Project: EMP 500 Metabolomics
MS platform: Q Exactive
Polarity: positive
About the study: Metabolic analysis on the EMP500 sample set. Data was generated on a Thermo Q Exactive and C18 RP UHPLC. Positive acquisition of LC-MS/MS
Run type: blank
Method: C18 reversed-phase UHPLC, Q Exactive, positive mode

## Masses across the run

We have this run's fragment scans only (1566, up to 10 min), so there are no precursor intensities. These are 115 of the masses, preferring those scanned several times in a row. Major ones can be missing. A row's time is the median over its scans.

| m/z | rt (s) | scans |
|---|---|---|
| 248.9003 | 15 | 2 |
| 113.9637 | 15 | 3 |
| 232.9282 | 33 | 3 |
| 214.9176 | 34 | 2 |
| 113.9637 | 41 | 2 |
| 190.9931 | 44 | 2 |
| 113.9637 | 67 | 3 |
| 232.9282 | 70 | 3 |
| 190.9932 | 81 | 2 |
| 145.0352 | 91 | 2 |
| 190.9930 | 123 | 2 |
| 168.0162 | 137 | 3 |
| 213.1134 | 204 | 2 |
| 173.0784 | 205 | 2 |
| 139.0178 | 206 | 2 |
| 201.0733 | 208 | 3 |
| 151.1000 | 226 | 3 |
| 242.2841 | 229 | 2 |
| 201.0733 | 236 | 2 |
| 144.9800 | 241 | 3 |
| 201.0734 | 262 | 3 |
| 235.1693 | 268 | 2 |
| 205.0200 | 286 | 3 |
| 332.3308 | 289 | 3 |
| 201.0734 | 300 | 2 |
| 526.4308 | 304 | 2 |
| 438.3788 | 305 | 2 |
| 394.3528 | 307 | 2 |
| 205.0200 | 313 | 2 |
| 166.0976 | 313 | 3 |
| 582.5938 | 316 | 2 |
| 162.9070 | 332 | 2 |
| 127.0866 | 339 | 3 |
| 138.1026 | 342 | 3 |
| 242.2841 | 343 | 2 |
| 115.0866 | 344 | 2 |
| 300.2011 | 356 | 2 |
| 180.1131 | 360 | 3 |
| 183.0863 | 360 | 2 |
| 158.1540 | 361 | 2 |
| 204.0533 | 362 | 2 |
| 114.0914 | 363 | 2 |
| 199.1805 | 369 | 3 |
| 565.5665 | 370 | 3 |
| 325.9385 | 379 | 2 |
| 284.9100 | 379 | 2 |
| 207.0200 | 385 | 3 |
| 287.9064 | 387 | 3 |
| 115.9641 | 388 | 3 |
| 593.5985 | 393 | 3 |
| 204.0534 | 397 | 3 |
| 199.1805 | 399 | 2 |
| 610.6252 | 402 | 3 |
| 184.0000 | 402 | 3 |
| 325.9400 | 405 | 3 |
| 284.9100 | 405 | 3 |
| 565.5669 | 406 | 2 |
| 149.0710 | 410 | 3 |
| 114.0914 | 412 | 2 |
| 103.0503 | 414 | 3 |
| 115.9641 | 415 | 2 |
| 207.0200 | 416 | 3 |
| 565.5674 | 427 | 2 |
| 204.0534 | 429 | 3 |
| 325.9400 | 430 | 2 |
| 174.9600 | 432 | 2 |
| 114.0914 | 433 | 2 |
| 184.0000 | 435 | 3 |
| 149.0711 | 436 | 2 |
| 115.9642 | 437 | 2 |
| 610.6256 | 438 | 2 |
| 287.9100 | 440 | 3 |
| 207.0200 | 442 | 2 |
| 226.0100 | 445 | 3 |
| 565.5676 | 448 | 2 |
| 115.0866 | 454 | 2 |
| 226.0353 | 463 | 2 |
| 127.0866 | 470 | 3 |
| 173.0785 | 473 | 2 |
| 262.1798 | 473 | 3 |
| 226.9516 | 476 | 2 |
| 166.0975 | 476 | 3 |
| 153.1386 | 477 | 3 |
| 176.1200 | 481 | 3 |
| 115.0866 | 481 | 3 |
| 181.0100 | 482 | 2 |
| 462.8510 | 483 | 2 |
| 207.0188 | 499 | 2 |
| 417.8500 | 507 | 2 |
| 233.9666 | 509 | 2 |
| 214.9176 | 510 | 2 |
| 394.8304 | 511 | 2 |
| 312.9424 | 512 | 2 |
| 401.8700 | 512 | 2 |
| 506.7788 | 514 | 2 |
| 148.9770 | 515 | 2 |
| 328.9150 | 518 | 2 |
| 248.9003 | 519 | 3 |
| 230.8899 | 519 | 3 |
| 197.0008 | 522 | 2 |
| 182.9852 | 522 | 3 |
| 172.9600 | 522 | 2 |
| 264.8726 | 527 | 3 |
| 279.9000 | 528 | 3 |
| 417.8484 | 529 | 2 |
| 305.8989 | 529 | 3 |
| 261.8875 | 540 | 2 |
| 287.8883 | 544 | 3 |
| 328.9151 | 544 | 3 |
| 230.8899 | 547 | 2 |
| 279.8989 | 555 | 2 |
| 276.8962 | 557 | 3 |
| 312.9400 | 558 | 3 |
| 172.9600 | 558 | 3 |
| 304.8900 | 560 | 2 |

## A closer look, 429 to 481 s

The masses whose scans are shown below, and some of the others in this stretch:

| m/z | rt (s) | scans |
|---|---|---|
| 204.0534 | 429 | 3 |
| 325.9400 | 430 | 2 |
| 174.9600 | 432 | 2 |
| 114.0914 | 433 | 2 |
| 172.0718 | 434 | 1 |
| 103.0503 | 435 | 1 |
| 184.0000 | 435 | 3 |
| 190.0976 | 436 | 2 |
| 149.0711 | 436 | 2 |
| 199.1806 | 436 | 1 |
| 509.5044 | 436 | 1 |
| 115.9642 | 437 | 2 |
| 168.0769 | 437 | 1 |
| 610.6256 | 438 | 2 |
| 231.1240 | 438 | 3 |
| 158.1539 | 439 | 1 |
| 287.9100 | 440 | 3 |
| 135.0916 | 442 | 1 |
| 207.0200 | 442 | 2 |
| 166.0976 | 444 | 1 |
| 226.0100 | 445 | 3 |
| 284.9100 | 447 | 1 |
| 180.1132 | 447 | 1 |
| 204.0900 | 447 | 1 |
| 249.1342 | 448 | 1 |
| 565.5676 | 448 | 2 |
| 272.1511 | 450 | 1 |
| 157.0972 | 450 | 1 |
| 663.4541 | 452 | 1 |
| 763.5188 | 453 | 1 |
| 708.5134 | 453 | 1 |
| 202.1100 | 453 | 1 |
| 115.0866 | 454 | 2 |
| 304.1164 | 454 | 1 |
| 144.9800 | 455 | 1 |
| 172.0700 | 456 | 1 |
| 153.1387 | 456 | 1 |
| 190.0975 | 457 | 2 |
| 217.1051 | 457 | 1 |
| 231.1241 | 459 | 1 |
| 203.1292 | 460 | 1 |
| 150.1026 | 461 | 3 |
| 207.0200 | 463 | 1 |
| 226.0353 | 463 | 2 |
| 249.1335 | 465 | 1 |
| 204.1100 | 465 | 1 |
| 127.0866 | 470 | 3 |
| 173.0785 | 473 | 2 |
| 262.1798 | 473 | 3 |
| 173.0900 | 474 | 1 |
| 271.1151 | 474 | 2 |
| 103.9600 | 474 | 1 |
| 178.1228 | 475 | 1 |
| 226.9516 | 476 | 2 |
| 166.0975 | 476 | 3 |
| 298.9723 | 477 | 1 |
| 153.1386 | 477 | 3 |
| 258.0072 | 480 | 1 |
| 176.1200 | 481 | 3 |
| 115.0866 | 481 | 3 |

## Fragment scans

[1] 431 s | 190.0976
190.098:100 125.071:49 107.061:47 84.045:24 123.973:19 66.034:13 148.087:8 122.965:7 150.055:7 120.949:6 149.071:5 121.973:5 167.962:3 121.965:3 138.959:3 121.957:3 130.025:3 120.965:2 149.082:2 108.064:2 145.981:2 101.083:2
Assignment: C10H12N3O+; most likely C10H11N3O as [M+H]+. No structure assigned. Estimated probability 0.92.
Candidates for C10H11N3O [M+H]+, with the chance of each: Cc1cc(C)n2c(=O)cc(C)nc2n1 (in silico) 0.20; something else 0.80
Fragment ions: m/z 66.034 C4H4N+; m/z 84.045 C4H6NO+; m/z 107.061 C6H7N2+; m/z 125.071 C6H9N2O+; m/z 148.087 C8H10N3+; m/z 149.071 C8H9N2O+; m/z 190.098 precursor

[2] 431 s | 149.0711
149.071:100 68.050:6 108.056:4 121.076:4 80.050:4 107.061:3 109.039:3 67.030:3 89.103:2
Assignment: The ion is C8H9N2O+. Estimated probability 1.00.
Fragment ions: m/z 67.030 C3H3N2+; m/z 68.050 C4H6N+; m/z 80.050 C5H6N+; m/z 107.061 C6H7N2+; m/z 109.039 C5H5N2O+; m/z 121.076 C7H9N2+; m/z 149.071 precursor

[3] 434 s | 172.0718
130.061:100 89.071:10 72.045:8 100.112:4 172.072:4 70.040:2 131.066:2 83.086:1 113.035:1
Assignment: C6H10N3O3+; most likely C6H9N3O3 as [M+H]+. No structure assigned. Estimated probability 0.91.
Candidates for C6H9N3O3 [M+H]+, with the chance of each: 1-[2-(nitromethylidene)imidazolidin-1-yl]ethanone, CC(=O)N1CCNC1=C[N+](=O)[O-] 0.11; something else 0.89
Fragment ions: m/z 72.045 C3H6NO+; m/z 89.071 C3H9N2O+; m/z 130.061 C4H8N3O2+; m/z 172.072 precursor

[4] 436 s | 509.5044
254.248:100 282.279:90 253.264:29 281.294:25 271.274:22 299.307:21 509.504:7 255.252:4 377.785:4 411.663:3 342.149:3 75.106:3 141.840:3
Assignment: C32H65N2O2+; most likely C32H64N2O2 as [M+H]+. No structure assigned. Estimated probability 0.92.
Candidates for C32H64N2O2 [M+H]+, with the chance of each: N-[2-(tetradecanoylamino)ethyl]hexadecanamide, CCCCCCCCCCCCCCCC(=O)NCCNC(=O)CCCCCCCCCCCCC 0.50; something else 0.50
Fragment ions: m/z 253.264 C16H33N2+; m/z 254.248 C16H32NO+; m/z 271.274 C16H35N2O+; m/z 282.279 C18H36NO+; m/z 509.504 precursor

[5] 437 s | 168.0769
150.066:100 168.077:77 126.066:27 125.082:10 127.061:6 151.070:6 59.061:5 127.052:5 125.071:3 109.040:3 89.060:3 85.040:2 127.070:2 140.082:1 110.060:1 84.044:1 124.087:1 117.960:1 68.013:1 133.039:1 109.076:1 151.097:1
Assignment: C7H10N3O2+; most likely C7H9N3O2 as [M+H]+. No structure assigned. Estimated probability 0.97.
Candidates for C7H9N3O2 [M+H]+, with the chance of each: N-(6-methoxypyrimidin-4-yl)acetamide, COc1cc(NC(C)=O)ncn1 0.06; CC(=O)c1c(N)nc(C)[nH]c1=O (in silico) 0.04; N-(2-methyl-6-oxo-1H-pyrimidin-4-yl)acetamide, CC(=O)Nc1cc(=O)[nH]c(C)n1 (in silico) 0.03; something else 0.87
Fragment ions: m/z 59.061 C2H7N2+; m/z 126.066 C5H8N3O+; m/z 150.066 C7H8N3O+; m/z 168.077 precursor

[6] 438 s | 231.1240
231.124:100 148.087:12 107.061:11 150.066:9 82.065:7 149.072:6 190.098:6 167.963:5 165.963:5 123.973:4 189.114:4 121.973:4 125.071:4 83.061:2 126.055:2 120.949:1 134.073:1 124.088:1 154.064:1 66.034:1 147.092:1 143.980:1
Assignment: The ion is C12H15N4O+. Estimated probability 0.97.
Fragment ions: m/z 66.034 C4H4N+; m/z 82.065 C5H8N+; m/z 83.061 C4H7N2+; m/z 107.061 C6H7N2+; m/z 124.088 C6H10N3+; m/z 125.071 C6H9N2O+; m/z 147.092 C9H11N2+; m/z 148.087 C8H10N3+; m/z 149.072 C8H9N2O+; m/z 150.066 C7H8N3O+; m/z 189.114 C10H13N4+; m/z 190.098 C10H12N3O+; m/z 231.124 precursor

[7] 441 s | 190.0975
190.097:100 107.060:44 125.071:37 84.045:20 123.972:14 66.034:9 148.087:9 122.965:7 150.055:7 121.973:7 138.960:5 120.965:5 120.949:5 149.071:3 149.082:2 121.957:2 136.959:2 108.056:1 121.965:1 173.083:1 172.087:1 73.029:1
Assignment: C10H12N3O+; most likely C10H11N3O as [M+H]+. No structure assigned. Estimated probability 0.92.
Candidates for C10H11N3O [M+H]+, with the chance of each: Cc1cc(C)n2c(=O)cc(C)nc2n1 (in silico) 0.20; something else 0.80
Fragment ions: m/z 66.034 C4H4N+; m/z 84.045 C4H6NO+; m/z 107.060 C6H7N2+; m/z 125.071 C6H9N2O+; m/z 148.087 C8H10N3+; m/z 149.071 C8H9N2O+; m/z 190.097 precursor

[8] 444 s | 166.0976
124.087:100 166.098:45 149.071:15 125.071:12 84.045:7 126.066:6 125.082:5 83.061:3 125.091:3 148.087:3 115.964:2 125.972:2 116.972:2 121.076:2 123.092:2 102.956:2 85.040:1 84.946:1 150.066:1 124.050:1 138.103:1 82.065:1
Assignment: The ion is C8H12N3O+. Estimated probability 1.00.
Fragment ions: m/z 84.045 C4H6NO+; m/z 124.087 C6H10N3+; m/z 125.071 C6H9N2O+; m/z 126.066 C5H8N3O+; m/z 149.071 C8H9N2O+; m/z 166.098 precursor

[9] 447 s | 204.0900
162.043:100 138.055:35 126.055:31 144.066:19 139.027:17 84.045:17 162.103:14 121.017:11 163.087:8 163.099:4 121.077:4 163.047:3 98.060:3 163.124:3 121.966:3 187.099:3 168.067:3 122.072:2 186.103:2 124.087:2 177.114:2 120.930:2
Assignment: Mass differences fit C3H6 to 162.043. Fragments with one fitting formula: 138.055 C7H8NO2+, 84.045 C4H6NO+. No formula scored well. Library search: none.

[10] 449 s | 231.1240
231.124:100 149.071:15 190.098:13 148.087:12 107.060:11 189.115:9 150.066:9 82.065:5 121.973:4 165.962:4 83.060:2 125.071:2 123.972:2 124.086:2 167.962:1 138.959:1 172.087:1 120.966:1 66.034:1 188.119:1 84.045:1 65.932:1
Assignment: The ion is C12H15N4O+. Estimated probability 1.00.
Fragment ions: m/z 66.034 C4H4N+; m/z 82.065 C5H8N+; m/z 83.060 C4H7N2+; m/z 84.045 C4H6NO+; m/z 107.060 C6H7N2+; m/z 124.086 C6H10N3+; m/z 125.071 C6H9N2O+; m/z 148.087 C8H10N3+; m/z 149.071 C8H9N2O+; m/z 150.066 C7H8N3O+; m/z 172.087 C10H10N3+; m/z 188.119 C11H14N3+; m/z 190.098 C10H12N3O+; m/z 231.124 precursor

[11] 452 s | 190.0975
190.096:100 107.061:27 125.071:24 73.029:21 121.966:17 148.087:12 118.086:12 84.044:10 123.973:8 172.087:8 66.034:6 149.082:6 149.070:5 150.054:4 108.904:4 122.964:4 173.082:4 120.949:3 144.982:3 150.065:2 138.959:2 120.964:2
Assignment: The ion is C10H12N3O+. Estimated probability 0.99.
Candidates for C10H11N3O [M+H]+, with the chance of each: Cc1cc(C)n2c(=O)cc(C)nc2n1 (in silico) 0.12; something else 0.88
Fragment ions: m/z 66.034 C4H4N+; m/z 84.044 C4H6NO+; m/z 107.061 C6H7N2+; m/z 125.071 C6H9N2O+; m/z 148.087 C8H10N3+; m/z 149.070 C8H9N2O+; m/z 172.087 C10H10N3+; m/z 190.096 precursor

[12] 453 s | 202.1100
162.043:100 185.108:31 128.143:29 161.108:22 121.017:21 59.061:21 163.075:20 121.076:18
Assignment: Fragments with one fitting formula: 161.108 C10H13N2+, 121.076 C7H9N2+. No formula scored well. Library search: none.

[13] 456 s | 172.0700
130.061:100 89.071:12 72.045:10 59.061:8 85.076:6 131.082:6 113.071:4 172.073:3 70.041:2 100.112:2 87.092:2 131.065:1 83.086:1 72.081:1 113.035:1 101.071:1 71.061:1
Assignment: C6H10N3O3+; most likely C6H9N3O3 as [M+H]+. No structure assigned. Estimated probability 0.91.
Fragment ions: m/z 59.061 C2H7N2+; m/z 72.045 C3H6NO+; m/z 85.076 C4H9N2+; m/z 89.071 C3H9N2O+; m/z 113.071 C5H9N2O+; m/z 130.061 C4H8N3O2+; m/z 172.073 precursor

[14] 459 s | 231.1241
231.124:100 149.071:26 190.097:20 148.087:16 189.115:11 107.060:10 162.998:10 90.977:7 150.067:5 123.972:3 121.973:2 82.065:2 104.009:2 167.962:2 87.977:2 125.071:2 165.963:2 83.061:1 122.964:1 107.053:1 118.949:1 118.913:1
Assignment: The ion is C12H15N4O+. Estimated probability 1.00.
Fragment ions: m/z 82.065 C5H8N+; m/z 83.061 C4H7N2+; m/z 107.060 C6H7N2+; m/z 125.071 C6H9N2O+; m/z 148.087 C8H10N3+; m/z 149.071 C8H9N2O+; m/z 150.067 C7H8N3O+; m/z 189.115 C10H13N4+; m/z 190.097 C10H12N3O+; m/z 231.124 precursor

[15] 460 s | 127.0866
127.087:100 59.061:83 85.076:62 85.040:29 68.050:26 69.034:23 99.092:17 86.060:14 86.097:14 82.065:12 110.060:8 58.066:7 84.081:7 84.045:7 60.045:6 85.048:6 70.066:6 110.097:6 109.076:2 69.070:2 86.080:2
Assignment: The ion is C6H11N2O+. Estimated probability 1.00.
Fragment ions: m/z 58.066 C3H8N+; m/z 59.061 C2H7N2+; m/z 60.045 C2H6NO+; m/z 68.050 C4H6N+; m/z 69.034 C4H5O+; m/z 70.066 C4H8N+; m/z 82.065 C5H8N+; m/z 84.045 C4H6NO+; m/z 84.081 C5H10N+; m/z 85.040 C3H5N2O+; m/z 85.076 C4H9N2+; m/z 86.060 C4H8NO+; m/z 99.092 C5H11N2+; m/z 110.060 C6H8NO+; m/z 127.087 precursor

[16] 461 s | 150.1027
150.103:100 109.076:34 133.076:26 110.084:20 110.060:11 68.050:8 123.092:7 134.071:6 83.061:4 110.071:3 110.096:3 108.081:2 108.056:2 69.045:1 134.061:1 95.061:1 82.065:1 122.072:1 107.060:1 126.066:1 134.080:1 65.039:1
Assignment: The ion is C8H12N3+. Estimated probability 1.00.
Fragment ions: m/z 68.050 C4H6N+; m/z 69.045 C3H5N2+; m/z 83.061 C4H7N2+; m/z 108.056 C5H6N3+; m/z 108.081 C7H10N+; m/z 109.076 C6H9N2+; m/z 110.071 C5H8N3+; m/z 110.096 C7H12N+; m/z 123.092 C7H11N2+; m/z 133.076 C8H9N2+; m/z 134.071 C7H8N3+; m/z 150.103 precursor

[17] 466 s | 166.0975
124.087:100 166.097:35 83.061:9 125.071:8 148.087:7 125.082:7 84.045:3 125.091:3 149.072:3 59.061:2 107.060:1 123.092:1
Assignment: The ion is C8H12N3O+. Estimated probability 0.99.
Fragment ions: m/z 83.061 C4H7N2+; m/z 124.087 C6H10N3+; m/z 125.071 C6H9N2O+; m/z 148.087 C8H10N3+; m/z 166.097 precursor

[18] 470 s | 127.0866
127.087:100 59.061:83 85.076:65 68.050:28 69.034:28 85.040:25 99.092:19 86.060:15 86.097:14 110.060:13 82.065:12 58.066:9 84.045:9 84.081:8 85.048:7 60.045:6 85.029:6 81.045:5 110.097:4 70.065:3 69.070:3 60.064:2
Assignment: The ion is C6H11N2O+. Estimated probability 1.00.
Fragment ions: m/z 58.066 C3H8N+; m/z 59.061 C2H7N2+; m/z 60.045 C2H6NO+; m/z 68.050 C4H6N+; m/z 69.034 C4H5O+; m/z 81.045 C4H5N2+; m/z 82.065 C5H8N+; m/z 84.045 C4H6NO+; m/z 84.081 C5H10N+; m/z 85.040 C3H5N2O+; m/z 85.076 C4H9N2+; m/z 86.060 C4H8NO+; m/z 99.092 C5H11N2+; m/z 110.060 C6H8NO+; m/z 127.087 precursor

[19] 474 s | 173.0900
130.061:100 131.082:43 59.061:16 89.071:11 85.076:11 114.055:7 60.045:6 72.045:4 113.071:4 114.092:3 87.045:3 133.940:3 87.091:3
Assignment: C7H13N2O3+; most likely C7H12N2O3 as [M+H]+. No structure assigned.

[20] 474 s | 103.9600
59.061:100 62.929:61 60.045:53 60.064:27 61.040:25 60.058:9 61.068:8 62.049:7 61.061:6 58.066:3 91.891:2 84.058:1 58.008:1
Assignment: No formula scored well. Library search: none.

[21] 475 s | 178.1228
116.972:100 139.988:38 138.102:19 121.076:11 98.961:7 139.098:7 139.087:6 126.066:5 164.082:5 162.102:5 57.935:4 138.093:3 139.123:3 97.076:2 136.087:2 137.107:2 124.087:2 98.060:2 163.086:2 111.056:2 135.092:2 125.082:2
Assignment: Fragments with one fitting formula: 139.098 C6H11N4+, 138.102 C7H12N3+, 121.076 C7H9N2+. No formula scored well. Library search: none.

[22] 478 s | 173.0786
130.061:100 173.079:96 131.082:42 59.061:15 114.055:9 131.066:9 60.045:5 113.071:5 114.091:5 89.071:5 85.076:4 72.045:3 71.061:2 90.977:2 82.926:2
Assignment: Fragments with one fitting formula: 131.082 C5H11N2O2+, 114.055 C5H8NO2+, 113.071 C5H9N2O+. No formula scored well. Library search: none.

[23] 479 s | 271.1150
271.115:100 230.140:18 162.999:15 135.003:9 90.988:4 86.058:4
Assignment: Reads as inorganic or metal-containing ion. A better scan would help confirm this. Estimated probability 0.78.

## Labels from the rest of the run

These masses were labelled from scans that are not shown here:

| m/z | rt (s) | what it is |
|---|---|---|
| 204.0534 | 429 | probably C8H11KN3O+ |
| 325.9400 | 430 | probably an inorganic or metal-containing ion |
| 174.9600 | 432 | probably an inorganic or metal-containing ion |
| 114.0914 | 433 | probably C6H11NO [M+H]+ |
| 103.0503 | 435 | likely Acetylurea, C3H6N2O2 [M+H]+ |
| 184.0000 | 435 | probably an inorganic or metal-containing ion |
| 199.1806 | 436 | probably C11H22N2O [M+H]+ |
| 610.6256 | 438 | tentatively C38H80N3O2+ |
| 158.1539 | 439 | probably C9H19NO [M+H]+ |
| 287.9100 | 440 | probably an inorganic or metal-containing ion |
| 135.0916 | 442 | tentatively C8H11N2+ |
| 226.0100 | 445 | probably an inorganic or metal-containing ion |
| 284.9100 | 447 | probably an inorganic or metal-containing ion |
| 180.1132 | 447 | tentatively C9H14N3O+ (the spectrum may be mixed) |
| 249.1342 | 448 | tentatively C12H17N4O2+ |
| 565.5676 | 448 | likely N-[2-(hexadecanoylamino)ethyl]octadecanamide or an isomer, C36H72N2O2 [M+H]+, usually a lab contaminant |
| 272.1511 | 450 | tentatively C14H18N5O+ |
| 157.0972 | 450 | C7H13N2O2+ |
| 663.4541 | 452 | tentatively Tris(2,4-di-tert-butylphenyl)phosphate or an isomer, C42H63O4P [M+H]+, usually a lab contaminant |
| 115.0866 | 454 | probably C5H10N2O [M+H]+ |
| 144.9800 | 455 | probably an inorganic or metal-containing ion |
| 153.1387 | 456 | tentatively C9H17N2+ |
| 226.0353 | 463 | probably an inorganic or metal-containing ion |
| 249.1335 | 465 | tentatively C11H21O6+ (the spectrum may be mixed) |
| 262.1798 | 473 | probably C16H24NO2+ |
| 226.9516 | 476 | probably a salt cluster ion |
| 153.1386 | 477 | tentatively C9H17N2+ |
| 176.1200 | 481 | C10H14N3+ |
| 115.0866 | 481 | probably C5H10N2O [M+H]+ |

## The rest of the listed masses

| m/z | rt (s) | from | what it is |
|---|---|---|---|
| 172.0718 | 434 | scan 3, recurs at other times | probably C6H9N3O3 [M+H]+ (perhaps background, or a peak's tail) |
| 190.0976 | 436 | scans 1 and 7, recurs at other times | probably C10H11N3O [M+H]+ (perhaps background, or a peak's tail) |
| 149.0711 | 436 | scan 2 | C8H9N2O+ |
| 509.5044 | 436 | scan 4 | probably C32H64N2O2 [M+H]+ |
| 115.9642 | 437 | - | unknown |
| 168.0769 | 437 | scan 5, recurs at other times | probably C7H9N3O2 [M+H]+ (perhaps background, or a peak's tail) |
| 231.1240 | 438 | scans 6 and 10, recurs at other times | C12H15N4O+ (perhaps background, or a peak's tail) |
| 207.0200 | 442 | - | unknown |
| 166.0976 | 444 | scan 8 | C8H12N3O+ |
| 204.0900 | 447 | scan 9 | unknown |
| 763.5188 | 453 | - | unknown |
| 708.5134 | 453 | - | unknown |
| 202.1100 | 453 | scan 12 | unknown |
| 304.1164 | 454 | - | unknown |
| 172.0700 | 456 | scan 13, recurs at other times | probably C6H9N3O3 [M+H]+ (perhaps background, or a peak's tail) |
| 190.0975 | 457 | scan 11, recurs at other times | C10H12N3O+ (perhaps background, or a peak's tail) |
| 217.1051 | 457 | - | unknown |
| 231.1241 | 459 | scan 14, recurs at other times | C12H15N4O+ (perhaps background, or a peak's tail) |
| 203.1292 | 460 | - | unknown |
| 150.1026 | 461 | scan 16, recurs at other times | C8H12N3+ (perhaps background, or a peak's tail) |
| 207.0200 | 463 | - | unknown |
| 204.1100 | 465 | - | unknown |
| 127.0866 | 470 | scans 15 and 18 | C6H11N2O+ |
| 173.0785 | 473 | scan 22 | unknown |
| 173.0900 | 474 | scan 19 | probably C7H12N2O3 [M+H]+ |
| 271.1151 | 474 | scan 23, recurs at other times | probably an inorganic or metal-containing ion (perhaps background, or a peak's tail) |
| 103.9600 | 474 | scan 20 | unknown |
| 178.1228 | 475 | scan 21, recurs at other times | unknown (perhaps background, or a peak's tail) |
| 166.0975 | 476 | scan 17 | C8H12N3O+ |
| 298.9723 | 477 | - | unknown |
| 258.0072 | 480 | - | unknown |